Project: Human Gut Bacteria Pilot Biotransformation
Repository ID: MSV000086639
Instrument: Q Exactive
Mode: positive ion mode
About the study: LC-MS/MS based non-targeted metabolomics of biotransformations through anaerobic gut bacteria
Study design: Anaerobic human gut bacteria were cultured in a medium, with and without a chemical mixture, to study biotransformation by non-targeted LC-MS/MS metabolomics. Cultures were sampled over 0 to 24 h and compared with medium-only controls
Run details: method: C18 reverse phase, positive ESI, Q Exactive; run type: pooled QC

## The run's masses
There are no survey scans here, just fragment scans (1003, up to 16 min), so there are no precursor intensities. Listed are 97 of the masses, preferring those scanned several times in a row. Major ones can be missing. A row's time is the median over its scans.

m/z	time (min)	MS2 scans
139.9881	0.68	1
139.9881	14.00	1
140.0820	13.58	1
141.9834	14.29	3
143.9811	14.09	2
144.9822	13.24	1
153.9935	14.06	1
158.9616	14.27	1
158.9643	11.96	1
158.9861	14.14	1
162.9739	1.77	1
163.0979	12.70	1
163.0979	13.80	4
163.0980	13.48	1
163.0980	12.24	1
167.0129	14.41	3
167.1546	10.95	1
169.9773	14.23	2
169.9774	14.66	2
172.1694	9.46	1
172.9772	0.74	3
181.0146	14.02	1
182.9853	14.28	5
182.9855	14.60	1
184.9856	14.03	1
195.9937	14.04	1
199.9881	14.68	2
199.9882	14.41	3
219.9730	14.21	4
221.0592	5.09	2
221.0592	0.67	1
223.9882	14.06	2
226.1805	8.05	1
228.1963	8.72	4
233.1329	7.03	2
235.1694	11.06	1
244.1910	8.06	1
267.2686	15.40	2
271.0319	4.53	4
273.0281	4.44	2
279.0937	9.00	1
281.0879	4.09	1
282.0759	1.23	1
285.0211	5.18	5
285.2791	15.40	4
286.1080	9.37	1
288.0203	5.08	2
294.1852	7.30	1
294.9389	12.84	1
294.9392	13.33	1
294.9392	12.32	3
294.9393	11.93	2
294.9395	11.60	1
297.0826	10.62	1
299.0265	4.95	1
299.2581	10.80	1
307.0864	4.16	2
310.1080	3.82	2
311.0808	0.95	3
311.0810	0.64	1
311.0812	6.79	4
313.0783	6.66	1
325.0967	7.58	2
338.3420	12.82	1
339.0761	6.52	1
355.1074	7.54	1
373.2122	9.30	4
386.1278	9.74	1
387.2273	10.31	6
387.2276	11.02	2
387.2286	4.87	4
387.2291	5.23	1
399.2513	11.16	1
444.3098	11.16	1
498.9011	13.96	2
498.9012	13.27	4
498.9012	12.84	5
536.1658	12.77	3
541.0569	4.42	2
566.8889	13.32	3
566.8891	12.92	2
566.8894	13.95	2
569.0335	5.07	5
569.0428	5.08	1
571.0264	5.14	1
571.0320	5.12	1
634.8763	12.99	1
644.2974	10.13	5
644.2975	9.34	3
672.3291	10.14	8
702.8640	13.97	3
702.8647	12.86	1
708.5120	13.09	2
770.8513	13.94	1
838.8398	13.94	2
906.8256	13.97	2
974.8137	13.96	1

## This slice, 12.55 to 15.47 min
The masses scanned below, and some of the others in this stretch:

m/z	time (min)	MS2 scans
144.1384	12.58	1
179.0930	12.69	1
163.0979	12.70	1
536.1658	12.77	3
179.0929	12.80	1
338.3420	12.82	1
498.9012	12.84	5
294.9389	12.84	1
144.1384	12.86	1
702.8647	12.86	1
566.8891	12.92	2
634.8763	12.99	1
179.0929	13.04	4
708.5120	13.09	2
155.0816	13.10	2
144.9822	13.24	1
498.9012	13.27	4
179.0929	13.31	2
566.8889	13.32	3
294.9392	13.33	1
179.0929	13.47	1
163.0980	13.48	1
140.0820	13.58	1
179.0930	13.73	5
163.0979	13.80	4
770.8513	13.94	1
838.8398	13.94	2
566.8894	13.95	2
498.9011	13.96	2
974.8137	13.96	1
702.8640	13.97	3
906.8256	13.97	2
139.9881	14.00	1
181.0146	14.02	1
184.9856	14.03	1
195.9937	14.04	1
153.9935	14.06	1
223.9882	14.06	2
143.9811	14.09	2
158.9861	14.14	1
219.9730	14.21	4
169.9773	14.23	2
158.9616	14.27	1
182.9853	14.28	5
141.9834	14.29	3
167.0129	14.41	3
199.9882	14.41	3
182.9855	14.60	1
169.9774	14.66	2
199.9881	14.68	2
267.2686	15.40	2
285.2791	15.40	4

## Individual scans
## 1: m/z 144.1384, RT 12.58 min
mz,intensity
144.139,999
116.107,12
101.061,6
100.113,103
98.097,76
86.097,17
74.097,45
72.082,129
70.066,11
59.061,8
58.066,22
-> Ion C8H18NO+, likely [M+H]+ of C8H17NO; structure open.
Assigned peaks:
- m/z 144.139 precursor
- m/z 116.107 C6H14NO+ (C2H4 lost)
- m/z 100.113 C6H14N+ (C2H4O lost)
- m/z 98.097 C6H12N+ (C2H6O lost)
- m/z 86.097 C5H12N+ (C3H6O lost)
- m/z 74.097 C4H12N+ (C4H6O lost)
- m/z 72.082 C4H10N+ (C4H8O lost)
- m/z 70.066 C4H8N+ (C4H10O lost)
- m/z 58.066 C3H8N+ (C5H10O lost)
Ranked candidates for C8H17NO [M+H]+:
- 3-(diethylamino)butan-2-one, CCN(CC)C(C)C(C)=O (0.26)
- none of these (0.74)

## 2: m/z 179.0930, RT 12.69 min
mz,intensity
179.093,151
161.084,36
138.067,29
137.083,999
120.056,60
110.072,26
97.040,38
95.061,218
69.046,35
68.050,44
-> Composition C8H11N4O+; not identified further.
Assigned peaks:
- m/z 179.093 precursor
- m/z 137.083 C6H9N4+ (C2H2O lost)
- m/z 120.056 C6H6N3+ (C2H5NO lost)
- m/z 95.061 C5H7N2+ (C3H4N2O lost)
- m/z 68.050 C4H6N+

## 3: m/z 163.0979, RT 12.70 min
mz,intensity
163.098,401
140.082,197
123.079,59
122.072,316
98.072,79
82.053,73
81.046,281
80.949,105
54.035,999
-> Composition C8H11N4+; not identified further.
Assigned peaks:
- m/z 163.098 precursor
- m/z 122.072 C6H8N3+ (C2H3N lost)
- m/z 98.072 C4H8N3+ (C4H3N lost)
- m/z 81.046 C4H5N2+ (C4H6N2 lost)
- m/z 54.035 C3H4N+

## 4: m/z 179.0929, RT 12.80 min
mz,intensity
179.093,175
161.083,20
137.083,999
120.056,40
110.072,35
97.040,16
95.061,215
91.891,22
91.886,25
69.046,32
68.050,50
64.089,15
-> Composition C8H11N4O+; not identified further.
Assigned peaks:
- m/z 179.093 precursor
- m/z 137.083 C6H9N4+ (C2H2O lost)
- m/z 120.056 C6H6N3+ (C2H5NO lost)
- m/z 95.061 C5H7N2+ (C3H4N2O lost)
- m/z 68.050 C4H6N+

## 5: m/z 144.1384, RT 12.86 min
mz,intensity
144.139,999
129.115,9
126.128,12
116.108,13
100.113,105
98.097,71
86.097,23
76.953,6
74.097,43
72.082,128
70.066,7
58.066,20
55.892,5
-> Ion C8H18NO+, likely [M+H]+ of C8H17NO; structure open.
Assigned peaks:
- m/z 144.139 precursor
- m/z 126.128 C8H16N+ (H2O lost)
- m/z 116.108 C6H14NO+ (C2H4 lost)
- m/z 100.113 C6H14N+ (C2H4O lost)
- m/z 98.097 C6H12N+ (C2H6O lost)
- m/z 86.097 C5H12N+ (C3H6O lost)
- m/z 74.097 C4H12N+ (C4H6O lost)
- m/z 72.082 C4H10N+ (C4H8O lost)
- m/z 70.066 C4H8N+ (C4H10O lost)
- m/z 58.066 C3H8N+ (C5H10O lost)
Ranked candidates for C8H17NO [M+H]+:
- 3-(diethylamino)butan-2-one, CCN(CC)C(C)C(C)=O (0.26)
- none of these (0.74)

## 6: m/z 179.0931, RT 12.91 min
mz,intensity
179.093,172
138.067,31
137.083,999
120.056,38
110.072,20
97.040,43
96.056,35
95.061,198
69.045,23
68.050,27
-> Composition C8H11N4O+; not identified further.
Assigned peaks:
- m/z 179.093 precursor
- m/z 137.083 C6H9N4+ (C2H2O lost)
- m/z 97.040 C4H5N2O+ (C4H6N2 lost)
- m/z 95.061 C5H7N2+ (C3H4N2O lost)

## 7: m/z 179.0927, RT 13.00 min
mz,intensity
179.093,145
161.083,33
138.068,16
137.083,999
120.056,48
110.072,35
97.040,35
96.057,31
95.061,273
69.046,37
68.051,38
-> Composition C8H11N4O+; not identified further.
Assigned peaks:
- m/z 179.093 precursor
- m/z 137.083 C6H9N4+ (C2H2O lost)
- m/z 120.056 C6H6N3+ (C2H5NO lost)
- m/z 95.061 C5H7N2+ (C3H4N2O lost)

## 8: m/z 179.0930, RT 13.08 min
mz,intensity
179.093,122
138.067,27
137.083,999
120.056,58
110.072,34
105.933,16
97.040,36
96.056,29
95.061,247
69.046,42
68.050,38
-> Composition C8H11N4O+; not identified further.
Assigned peaks:
- m/z 179.093 precursor
- m/z 137.083 C6H9N4+ (C2H2O lost)
- m/z 120.056 C6H6N3+ (C2H5NO lost)
- m/z 95.061 C5H7N2+ (C3H4N2O lost)
- m/z 69.046 C3H5N2+

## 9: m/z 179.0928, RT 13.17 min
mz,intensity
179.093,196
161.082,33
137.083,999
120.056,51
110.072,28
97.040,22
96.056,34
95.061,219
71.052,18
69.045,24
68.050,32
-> Composition C8H11N4O+; not identified further.
Assigned peaks:
- m/z 179.093 precursor
- m/z 137.083 C6H9N4+ (C2H2O lost)
- m/z 120.056 C6H6N3+ (C2H5NO lost)
- m/z 95.061 C5H7N2+ (C3H4N2O lost)

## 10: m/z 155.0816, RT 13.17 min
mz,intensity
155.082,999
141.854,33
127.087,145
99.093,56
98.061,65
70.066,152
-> Ion C7H11N2O2+, likely [M+H]+ of C7H10N2O2; structure open.
Assigned peaks:
- m/z 155.082 precursor
- m/z 127.087 C6H11N2O+ (CO lost)
- m/z 99.093 C5H11N2+ (C2O2 lost)
- m/z 98.061 C5H8NO+ (C2H3NO lost)
- m/z 70.066 C4H8N+ (C3H3NO2 lost)
Ranked candidates for C7H10N2O2 [M+H]+:
- Cyclo-prolylglycine, O=C1NCC(=O)N2CCCC12 (0.44)
- 1,2,4,7,8,8a-hexahydropyrrolo[1,2-a]pyrazine-3,6-dione, O=C1CN2C(=O)CCC2CN1 (0.04)
- 3-prop-2-enylpiperazine-2,5-dione, C=CCC1NC(=O)CNC1=O (0.04)
- none of these (0.48)

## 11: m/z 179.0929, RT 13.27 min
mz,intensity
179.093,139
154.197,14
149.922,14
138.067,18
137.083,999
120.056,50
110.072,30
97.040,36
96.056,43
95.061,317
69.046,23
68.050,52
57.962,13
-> Ion C8H11N4O+, likely [M+H]+ of C8H10N4O; structure open.
Assigned peaks:
- m/z 179.093 precursor
- m/z 137.083 C6H9N4+ (C2H2O lost)
- m/z 120.056 C6H6N3+ (C2H5NO lost)
- m/z 96.056 C4H6N3+ (C4H5NO lost)
- m/z 95.061 C5H7N2+ (C3H4N2O lost)
- m/z 68.050 C4H6N+

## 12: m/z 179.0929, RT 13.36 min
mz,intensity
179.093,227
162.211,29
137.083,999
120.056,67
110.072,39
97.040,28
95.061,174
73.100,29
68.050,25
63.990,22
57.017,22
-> Ion C8H11N4O+, likely [M+H]+ of C8H10N4O; structure open.
Assigned peaks:
- m/z 179.093 precursor
- m/z 137.083 C6H9N4+ (C2H2O lost)
- m/z 120.056 C6H6N3+ (C2H5NO lost)
- m/z 95.061 C5H7N2+ (C3H4N2O lost)

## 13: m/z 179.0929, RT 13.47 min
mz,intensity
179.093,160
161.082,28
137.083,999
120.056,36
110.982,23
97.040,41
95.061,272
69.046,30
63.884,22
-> Composition C8H11N4O+; not identified further.
Assigned peaks:
- m/z 179.093 precursor
- m/z 137.083 C6H9N4+ (C2H2O lost)
- m/z 97.040 C4H5N2O+ (C4H6N2 lost)
- m/z 95.061 C5H7N2+ (C3H4N2O lost)

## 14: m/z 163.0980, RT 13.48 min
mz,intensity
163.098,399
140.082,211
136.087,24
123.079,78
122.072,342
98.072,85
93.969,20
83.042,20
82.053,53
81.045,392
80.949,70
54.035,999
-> Composition C8H11N4+; not identified further.
Assigned peaks:
- m/z 163.098 precursor
- m/z 122.072 C6H8N3+ (C2H3N lost)
- m/z 98.072 C4H8N3+ (C4H3N lost)
- m/z 81.045 C4H5N2+ (C4H6N2 lost)
- m/z 54.035 C3H4N+

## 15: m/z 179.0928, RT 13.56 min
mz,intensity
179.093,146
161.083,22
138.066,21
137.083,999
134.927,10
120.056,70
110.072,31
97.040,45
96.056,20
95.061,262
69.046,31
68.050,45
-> Composition C8H11N4O+; not identified further.
Assigned peaks:
- m/z 179.093 precursor
- m/z 137.083 C6H9N4+ (C2H2O lost)
- m/z 120.056 C6H6N3+ (C2H5NO lost)
- m/z 97.040 C4H5N2O+ (C4H6N2 lost)
- m/z 95.061 C5H7N2+ (C3H4N2O lost)
- m/z 68.050 C4H6N+

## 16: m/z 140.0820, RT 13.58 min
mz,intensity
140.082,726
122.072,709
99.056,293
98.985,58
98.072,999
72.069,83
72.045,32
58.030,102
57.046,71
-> Ion C6H10N3O+, likely [M+H]+ of C6H9N3O; structure open. Likely class: Organonitrogen compounds.
Assigned peaks:
- m/z 140.082 precursor
- m/z 122.072 C6H8N3+ (H2O lost)
- m/z 99.056 C4H7N2O+ (C2H3N lost)
- m/z 98.072 C4H8N3+ (C2H2O lost)
- m/z 58.030 C2H4NO+ (C4H6N2 lost)
- m/z 57.046 C2H5N2+ (C4H5NO lost)

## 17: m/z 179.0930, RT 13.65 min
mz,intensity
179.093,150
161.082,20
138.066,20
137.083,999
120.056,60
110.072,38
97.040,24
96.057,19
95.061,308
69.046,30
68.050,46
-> Composition C8H11N4O+; not identified further.
Assigned peaks:
- m/z 179.093 precursor
- m/z 137.083 C6H9N4+ (C2H2O lost)
- m/z 120.056 C6H6N3+ (C2H5NO lost)
- m/z 95.061 C5H7N2+ (C3H4N2O lost)
- m/z 68.050 C4H6N+

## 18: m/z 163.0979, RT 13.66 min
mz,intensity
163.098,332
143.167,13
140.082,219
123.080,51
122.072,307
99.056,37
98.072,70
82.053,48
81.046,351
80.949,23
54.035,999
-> Composition C8H11N4+; not identified further.
Assigned peaks:
- m/z 163.098 precursor
- m/z 122.072 C6H8N3+ (C2H3N lost)
- m/z 98.072 C4H8N3+ (C4H3N lost)
- m/z 81.046 C4H5N2+ (C4H6N2 lost)
- m/z 54.035 C3H4N+

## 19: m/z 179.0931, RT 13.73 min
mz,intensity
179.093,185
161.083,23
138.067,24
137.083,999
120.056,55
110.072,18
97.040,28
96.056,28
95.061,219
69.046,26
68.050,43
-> Composition C8H11N4O+; not identified further.
Assigned peaks:
- m/z 179.093 precursor
- m/z 137.083 C6H9N4+ (C2H2O lost)
- m/z 120.056 C6H6N3+ (C2H5NO lost)
- m/z 95.061 C5H7N2+ (C3H4N2O lost)
- m/z 68.050 C4H6N+

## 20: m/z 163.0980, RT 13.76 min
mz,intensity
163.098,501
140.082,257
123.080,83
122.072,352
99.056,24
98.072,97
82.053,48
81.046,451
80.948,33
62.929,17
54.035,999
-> Composition C8H11N4+; not identified further.
Assigned peaks:
- m/z 163.098 precursor
- m/z 122.072 C6H8N3+ (C2H3N lost)
- m/z 98.072 C4H8N3+ (C4H3N lost)
- m/z 81.046 C4H5N2+ (C4H6N2 lost)
- m/z 54.035 C3H4N+

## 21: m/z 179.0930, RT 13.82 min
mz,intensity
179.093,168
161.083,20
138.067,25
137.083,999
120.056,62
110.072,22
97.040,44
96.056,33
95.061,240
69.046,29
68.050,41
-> Composition C8H11N4O+; not identified further.
Assigned peaks:
- m/z 179.093 precursor
- m/z 137.083 C6H9N4+ (C2H2O lost)
- m/z 120.056 C6H6N3+ (C2H5NO lost)
- m/z 97.040 C4H5N2O+ (C4H6N2 lost)
- m/z 95.061 C5H7N2+ (C3H4N2O lost)
- m/z 68.050 C4H6N+

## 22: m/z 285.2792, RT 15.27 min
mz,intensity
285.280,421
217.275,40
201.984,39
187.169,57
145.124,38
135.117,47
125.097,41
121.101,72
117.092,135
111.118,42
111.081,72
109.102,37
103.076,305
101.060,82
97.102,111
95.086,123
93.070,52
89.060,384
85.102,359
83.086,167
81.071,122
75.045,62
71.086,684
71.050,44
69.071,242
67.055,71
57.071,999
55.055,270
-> Likely stearic acid, CCCCCCCCCCCCCCCCCC(=O)O or a close isomer (C18H36O2, [M+H]+). Likely class: Fatty Acyls.
Assigned peaks:
- m/z 285.280 precursor
- m/z 135.117 C10H15+
- m/z 125.097 C8H13O+
- m/z 121.101 C9H13+
- m/z 117.092 C6H13O2+
- m/z 111.118 C8H15+
- m/z 111.081 C7H11O+
- m/z 103.076 C5H11O2+
- m/z 101.060 C5H9O2+
- m/z 97.102 C7H13+
- m/z 95.086 C7H11+
- m/z 93.070 C7H9+
- m/z 85.102 C6H13+
- m/z 83.086 C6H11+
- m/z 81.071 C6H9+
- m/z 75.045 C3H7O2+
- m/z 71.086 C5H11+
- m/z 71.050 C4H7O+
- m/z 69.071 C5H9+
- m/z 67.055 C5H7+
- m/z 57.071 C4H9+
- m/z 55.055 C4H7+
Ranked candidates for C18H36O2 [M+H]+:
- stearic acid, CCCCCCCCCCCCCCCCCC(=O)O (0.40)
- ethyl hexadecanoate, CCCCCCCCCCCCCCCC(=O)OCC (0.06)
- none of these (0.54)

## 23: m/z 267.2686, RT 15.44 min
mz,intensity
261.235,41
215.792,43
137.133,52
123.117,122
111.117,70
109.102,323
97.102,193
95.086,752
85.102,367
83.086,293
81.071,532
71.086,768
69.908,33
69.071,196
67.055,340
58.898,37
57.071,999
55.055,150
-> Appears at about the same time as scan 22, and the two masses fit one molecule, C18H36O2, as [M+H]+ there and [M+H-H2O]+ here. That would make the ion C18H35O+.
Assigned peaks:
- m/z 137.133 C10H17+
- m/z 123.117 C9H15+
- m/z 111.117 C8H15+
- m/z 109.102 C8H13+
- m/z 97.102 C7H13+
- m/z 95.086 C7H11+
- m/z 85.102 C6H13+
- m/z 83.086 C6H11+
- m/z 81.071 C6H9+
- m/z 71.086 C5H11+
- m/z 69.071 C5H9+
- m/z 67.055 C5H7+
- m/z 57.071 C4H9+
- m/z 55.055 C4H7+

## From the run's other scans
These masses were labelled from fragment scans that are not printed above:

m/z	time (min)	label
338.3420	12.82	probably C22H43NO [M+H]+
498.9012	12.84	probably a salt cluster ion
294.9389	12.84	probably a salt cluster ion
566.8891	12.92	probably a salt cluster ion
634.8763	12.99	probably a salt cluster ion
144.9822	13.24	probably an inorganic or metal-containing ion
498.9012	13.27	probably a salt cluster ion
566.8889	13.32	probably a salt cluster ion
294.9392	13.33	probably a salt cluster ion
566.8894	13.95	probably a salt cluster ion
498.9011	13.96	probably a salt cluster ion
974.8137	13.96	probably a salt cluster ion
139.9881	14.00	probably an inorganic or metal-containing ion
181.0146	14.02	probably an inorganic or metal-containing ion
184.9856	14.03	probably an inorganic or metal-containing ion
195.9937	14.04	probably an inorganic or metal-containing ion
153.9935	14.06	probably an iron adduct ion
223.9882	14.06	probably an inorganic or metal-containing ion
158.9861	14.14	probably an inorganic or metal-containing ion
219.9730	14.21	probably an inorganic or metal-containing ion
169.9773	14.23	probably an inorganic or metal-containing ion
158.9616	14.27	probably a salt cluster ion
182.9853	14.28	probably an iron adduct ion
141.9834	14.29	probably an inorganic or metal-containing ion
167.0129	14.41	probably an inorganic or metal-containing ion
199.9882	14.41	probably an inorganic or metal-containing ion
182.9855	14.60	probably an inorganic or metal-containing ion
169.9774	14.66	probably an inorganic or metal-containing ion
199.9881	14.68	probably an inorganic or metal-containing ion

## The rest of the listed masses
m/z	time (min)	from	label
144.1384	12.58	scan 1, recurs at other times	probably C8H17NO [M+H]+ (perhaps background, or a peak's tail)
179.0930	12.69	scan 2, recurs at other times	C8H11N4O+ (perhaps background, or a peak's tail)
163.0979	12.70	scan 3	C8H11N4+
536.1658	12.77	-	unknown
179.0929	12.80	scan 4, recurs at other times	C8H11N4O+ (perhaps background, or a peak's tail)
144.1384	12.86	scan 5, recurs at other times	probably C8H17NO [M+H]+ (perhaps background, or a peak's tail)
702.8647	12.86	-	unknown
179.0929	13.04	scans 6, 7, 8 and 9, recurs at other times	C8H11N4O+ (perhaps background, or a peak's tail)
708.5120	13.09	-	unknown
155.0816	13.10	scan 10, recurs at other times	probably C7H10N2O2 [M+H]+ (perhaps background, or a peak's tail)
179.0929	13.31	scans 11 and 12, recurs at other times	probably C8H10N4O [M+H]+ (perhaps background, or a peak's tail)
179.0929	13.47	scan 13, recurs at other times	C8H11N4O+ (perhaps background, or a peak's tail)
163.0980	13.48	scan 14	C8H11N4+
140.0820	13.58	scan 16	probably C6H9N3O [M+H]+
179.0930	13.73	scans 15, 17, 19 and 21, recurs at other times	C8H11N4O+ (perhaps background, or a peak's tail)
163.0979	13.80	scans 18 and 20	C8H11N4+
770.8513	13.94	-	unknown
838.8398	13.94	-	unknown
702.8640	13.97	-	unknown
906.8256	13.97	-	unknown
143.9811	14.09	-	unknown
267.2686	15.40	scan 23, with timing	probably [M+H-H2O]+ of the molecule that gives 285.2791 (likely stearic acid or an isomer)
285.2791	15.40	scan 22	likely stearic acid or an isomer, C18H36O2 [M+H]+

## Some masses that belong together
- At 15.40 min, 2 masses probably come from one molecule, likely stearic acid or an isomer (C18H36O2): 285.2791 [M+H]+ and 267.2686 [M+H-H2O]+.